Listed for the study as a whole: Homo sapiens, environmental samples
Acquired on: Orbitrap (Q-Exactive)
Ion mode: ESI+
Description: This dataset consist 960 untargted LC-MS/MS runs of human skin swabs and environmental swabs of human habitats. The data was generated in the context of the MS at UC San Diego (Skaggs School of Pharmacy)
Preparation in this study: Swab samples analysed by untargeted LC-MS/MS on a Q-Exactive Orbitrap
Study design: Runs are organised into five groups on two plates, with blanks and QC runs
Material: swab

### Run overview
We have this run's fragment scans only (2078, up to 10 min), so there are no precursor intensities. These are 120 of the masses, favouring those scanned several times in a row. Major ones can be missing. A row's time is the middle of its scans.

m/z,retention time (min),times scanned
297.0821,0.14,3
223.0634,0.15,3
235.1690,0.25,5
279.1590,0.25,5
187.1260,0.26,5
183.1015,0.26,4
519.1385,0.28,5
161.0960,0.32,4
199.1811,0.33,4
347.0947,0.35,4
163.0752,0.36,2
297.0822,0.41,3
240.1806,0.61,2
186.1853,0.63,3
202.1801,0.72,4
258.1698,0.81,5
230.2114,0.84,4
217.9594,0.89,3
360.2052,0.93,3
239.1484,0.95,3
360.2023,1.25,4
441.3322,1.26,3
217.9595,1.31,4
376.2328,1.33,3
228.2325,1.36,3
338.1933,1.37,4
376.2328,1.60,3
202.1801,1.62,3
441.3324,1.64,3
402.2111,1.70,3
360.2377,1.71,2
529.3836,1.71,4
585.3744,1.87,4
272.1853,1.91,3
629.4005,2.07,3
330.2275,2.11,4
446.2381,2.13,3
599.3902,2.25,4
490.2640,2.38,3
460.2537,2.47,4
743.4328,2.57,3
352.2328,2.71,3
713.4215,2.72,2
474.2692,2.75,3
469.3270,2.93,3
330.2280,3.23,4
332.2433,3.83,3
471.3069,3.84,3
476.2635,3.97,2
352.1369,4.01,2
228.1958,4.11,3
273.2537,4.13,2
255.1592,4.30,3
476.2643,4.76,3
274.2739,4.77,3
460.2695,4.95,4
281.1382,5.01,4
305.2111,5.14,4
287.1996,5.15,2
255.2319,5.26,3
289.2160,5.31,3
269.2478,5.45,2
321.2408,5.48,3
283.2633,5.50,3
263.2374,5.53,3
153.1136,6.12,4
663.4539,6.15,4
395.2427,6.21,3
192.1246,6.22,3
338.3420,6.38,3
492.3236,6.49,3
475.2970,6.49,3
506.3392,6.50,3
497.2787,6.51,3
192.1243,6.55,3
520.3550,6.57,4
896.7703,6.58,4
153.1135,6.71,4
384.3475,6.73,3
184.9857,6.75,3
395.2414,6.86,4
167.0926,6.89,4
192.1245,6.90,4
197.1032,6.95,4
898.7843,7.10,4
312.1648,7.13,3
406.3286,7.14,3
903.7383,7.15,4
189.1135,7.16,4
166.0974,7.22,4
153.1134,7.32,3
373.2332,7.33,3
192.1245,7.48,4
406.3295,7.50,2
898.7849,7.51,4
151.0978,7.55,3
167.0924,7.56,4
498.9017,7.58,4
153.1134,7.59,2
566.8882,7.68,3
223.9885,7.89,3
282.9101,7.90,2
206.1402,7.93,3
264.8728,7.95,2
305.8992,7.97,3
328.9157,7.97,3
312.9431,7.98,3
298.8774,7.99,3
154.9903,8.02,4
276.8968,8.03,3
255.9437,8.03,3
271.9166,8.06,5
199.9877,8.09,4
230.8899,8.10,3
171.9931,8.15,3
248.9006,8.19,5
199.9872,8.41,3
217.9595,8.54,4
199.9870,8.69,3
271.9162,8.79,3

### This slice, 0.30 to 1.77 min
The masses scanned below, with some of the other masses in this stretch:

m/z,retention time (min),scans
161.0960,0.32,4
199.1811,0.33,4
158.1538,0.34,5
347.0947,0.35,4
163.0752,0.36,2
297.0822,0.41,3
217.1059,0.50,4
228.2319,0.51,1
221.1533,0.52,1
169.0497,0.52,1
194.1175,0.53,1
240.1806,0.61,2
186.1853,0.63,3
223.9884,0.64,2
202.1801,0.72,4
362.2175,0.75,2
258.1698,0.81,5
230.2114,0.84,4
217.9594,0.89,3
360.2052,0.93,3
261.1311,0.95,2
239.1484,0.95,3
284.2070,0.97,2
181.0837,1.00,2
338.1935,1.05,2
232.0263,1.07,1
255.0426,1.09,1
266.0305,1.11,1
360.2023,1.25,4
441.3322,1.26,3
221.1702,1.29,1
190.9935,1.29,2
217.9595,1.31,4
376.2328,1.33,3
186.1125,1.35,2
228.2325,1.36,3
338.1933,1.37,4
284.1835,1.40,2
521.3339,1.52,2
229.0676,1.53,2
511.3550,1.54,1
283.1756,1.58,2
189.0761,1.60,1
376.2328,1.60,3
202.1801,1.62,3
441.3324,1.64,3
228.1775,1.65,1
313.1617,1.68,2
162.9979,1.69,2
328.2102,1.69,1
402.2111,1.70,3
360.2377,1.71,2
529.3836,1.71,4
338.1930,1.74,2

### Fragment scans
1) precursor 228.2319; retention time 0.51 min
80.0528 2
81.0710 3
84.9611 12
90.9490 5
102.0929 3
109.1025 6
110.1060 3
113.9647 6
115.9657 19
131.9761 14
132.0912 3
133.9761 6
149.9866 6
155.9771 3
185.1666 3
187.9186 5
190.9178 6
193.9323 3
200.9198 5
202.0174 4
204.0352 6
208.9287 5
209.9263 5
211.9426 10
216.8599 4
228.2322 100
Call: Tentative composition C14H30NO+. This scan alone may not settle the call.

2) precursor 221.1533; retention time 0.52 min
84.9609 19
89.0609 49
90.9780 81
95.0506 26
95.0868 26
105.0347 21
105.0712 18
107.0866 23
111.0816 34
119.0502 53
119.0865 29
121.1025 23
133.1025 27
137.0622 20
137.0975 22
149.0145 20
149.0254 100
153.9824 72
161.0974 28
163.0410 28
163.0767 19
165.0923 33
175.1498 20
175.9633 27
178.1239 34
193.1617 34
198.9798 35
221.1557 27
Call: C14H21O2+; most likely C14H20O2 as [M+H]+. No structure assigned.

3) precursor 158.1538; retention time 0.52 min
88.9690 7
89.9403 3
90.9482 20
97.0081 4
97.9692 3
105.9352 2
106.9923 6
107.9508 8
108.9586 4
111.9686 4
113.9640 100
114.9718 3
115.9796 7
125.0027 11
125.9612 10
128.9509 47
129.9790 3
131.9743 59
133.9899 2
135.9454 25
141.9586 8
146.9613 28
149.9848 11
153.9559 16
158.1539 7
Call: Composition C9H20NO+; not identified further. This scan alone may not settle the call. Much of the strong signal is not assigned to this ion.

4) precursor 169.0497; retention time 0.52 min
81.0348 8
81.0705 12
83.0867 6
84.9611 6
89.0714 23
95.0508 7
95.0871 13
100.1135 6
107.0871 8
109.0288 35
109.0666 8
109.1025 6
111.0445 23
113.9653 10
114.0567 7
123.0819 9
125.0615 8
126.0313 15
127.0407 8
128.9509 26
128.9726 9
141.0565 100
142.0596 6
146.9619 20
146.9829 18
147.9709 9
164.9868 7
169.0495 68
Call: Composition C8H9O4+; not identified further. This scan alone may not settle the call.

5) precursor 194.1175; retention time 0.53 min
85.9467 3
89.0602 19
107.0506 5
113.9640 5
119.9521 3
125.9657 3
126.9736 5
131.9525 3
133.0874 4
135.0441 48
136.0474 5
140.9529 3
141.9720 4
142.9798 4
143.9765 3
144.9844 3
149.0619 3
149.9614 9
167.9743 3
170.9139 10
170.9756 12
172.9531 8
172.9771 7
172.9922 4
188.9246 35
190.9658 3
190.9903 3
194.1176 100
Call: Composition C11H16NO2+; not identified further.

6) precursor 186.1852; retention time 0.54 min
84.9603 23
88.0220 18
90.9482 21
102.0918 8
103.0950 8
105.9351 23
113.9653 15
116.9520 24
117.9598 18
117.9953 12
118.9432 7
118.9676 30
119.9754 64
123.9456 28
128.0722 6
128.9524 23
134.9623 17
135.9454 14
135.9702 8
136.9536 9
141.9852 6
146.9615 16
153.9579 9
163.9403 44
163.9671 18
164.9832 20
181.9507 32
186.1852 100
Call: Reads as inorganic or metal-containing ion.

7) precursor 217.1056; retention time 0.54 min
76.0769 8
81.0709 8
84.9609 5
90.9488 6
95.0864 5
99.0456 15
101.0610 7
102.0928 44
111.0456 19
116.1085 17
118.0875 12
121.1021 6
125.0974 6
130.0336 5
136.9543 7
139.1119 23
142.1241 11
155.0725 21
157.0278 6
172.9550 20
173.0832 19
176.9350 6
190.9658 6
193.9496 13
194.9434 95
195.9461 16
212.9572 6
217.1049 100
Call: Small ions: 81.0709 C6H9+.

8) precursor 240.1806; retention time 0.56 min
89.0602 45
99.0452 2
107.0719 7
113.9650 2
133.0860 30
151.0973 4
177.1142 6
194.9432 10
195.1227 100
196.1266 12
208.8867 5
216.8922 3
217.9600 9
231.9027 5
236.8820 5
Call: Likely 3,6,9,12-Tetraoxatetradecan-1-ol, CCOCCOCCOCCOCCO (C10H22O5, [M+NH4]+). Class: Organooxygen compounds. This scan alone may not settle the call.
Structure candidates for C10H22O5 [M+NH4]+, most likely first: 3,6,9,12-Tetraoxatetradecan-1-ol, CCOCCOCCOCCOCCO 72%; something else 28%
Peak formulas, by exact mass: 89.0602 = C4H9O2+; 195.1227 = C8H19O5+

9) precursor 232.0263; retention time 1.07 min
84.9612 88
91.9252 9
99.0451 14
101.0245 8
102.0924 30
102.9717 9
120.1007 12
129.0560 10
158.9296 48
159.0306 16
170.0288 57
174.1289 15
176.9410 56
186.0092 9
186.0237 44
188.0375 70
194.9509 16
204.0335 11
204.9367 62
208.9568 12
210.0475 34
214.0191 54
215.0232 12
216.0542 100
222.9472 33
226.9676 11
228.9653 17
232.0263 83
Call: Precursor loses CO2 to 188.0375.

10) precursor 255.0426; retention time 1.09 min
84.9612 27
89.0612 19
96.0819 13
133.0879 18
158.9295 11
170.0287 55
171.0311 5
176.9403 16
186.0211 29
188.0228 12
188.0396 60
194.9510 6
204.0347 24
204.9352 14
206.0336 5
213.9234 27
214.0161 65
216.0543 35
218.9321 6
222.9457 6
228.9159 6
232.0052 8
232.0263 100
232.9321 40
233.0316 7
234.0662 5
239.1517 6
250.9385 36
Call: Reads as iron adduct ion (FeC10H14N3Na+).

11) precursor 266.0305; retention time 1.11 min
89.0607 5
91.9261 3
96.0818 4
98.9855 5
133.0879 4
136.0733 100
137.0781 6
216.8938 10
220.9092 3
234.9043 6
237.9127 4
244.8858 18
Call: Tentative formulas, best first: C6H13NNaO7S+ 0.10.

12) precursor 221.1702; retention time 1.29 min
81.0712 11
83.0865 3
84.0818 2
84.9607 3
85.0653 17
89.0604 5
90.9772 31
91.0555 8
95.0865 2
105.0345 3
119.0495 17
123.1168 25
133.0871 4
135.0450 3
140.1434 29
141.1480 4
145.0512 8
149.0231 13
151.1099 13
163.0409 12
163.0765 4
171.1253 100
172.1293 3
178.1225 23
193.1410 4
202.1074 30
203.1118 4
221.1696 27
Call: No annotation.

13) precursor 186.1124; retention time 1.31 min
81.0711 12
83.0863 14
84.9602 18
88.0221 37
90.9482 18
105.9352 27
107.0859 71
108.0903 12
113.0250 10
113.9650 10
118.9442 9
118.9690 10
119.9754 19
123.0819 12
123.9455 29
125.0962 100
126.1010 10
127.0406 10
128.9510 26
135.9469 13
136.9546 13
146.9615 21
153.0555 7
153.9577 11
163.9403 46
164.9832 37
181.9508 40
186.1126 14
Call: Tentative composition C9H16NO3+. Much of the strong signal is not assigned to this ion.

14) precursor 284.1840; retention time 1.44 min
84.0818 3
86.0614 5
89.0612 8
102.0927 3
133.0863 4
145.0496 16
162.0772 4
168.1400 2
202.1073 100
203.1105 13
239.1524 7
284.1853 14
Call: Tentative composition C15H26NO4+.
Peak formulas, by exact mass: 145.0496 = C6H9O4+; 162.0772 = C6H12NO4+; 202.1073 = C9H16NO4+; 284.1853 = C15H26NO4+ precursor

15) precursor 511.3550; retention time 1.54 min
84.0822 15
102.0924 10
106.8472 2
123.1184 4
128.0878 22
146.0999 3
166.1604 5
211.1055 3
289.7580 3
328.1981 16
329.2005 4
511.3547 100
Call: Small ions: 166.1604 C11H20N+, 102.0924 C5H12NO+.

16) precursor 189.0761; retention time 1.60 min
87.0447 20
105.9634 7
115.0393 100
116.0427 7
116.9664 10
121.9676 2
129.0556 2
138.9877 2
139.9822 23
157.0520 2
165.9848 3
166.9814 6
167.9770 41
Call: C8H13O5+; most likely C8H12O5 as [M+H]+. No structure assigned.
Peak formulas, by exact mass: 87.0447 = C4H7O2+; 115.0393 = C5H7O3+

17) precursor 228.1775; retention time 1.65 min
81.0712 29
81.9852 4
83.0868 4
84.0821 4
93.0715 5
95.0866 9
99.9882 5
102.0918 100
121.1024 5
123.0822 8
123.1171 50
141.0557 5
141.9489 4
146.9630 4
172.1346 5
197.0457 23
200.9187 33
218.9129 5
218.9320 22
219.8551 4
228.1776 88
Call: Small ions: 121.1024 C9H13+, 95.0866 C7H11+.

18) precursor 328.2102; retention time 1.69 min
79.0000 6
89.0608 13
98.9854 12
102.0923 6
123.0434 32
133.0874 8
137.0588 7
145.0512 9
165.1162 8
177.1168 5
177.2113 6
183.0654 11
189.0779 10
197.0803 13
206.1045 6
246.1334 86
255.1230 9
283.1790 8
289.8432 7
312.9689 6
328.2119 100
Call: Small ions: 102.0923 C5H12NO+, 89.0608 C4H9O2+. Commonly read as 89.0608 (polyethylene glycol unit), though other structures fit.

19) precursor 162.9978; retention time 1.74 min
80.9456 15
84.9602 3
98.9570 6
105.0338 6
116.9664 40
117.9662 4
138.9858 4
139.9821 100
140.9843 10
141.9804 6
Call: Reads as inorganic or metal-containing ion.

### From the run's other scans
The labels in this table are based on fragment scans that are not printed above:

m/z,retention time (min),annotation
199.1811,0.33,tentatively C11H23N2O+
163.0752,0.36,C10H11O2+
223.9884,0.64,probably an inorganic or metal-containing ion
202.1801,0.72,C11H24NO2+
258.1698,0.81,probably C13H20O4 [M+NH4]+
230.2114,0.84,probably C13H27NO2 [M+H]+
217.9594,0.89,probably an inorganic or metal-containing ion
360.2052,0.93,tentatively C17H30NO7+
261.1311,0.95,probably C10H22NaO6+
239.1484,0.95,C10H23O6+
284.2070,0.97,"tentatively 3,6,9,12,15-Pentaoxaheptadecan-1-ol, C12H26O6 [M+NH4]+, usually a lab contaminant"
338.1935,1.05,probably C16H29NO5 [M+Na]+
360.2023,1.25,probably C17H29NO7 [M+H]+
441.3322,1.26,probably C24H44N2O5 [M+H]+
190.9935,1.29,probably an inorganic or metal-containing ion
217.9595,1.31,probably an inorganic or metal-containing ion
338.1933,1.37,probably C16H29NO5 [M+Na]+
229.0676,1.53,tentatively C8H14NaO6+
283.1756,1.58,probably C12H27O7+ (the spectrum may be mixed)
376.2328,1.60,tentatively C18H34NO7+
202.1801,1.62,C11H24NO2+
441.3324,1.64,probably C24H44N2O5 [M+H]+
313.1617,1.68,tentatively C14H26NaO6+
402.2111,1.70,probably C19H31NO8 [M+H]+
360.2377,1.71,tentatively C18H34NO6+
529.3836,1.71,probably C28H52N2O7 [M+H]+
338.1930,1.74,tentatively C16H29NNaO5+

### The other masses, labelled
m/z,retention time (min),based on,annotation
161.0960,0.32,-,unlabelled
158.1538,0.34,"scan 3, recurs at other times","probably C9H20NO+ (the spectrum may be mixed) (perhaps background, or a peak's tail)"
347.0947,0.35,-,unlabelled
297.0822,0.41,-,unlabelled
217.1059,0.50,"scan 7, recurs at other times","unlabelled (perhaps background, or a peak's tail)"
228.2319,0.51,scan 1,tentatively C14H30NO+
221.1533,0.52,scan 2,probably C14H20O2 [M+H]+
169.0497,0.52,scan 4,probably C8H9O4+
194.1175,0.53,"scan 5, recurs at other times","probably C11H16NO2+ (perhaps background, or a peak's tail)"
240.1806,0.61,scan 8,"likely 3,6,9,12-Tetraoxatetradecan-1-ol, C10H22O5 [M+NH4]+, usually a lab contaminant"
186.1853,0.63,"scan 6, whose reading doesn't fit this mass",unlabelled
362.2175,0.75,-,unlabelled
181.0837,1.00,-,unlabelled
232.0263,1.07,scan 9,unlabelled
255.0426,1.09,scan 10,probably an iron adduct ion
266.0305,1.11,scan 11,unlabelled
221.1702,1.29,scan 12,unlabelled
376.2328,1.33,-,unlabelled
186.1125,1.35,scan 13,tentatively C9H16NO3+ (the spectrum may be mixed)
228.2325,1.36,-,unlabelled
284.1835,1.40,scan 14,tentatively C15H26NO4+
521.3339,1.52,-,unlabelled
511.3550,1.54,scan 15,unlabelled
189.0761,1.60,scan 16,probably C8H12O5 [M+H]+
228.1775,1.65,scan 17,unlabelled
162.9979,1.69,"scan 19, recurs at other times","probably an inorganic or metal-containing ion (perhaps background, or a peak's tail)"
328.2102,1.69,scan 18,unlabelled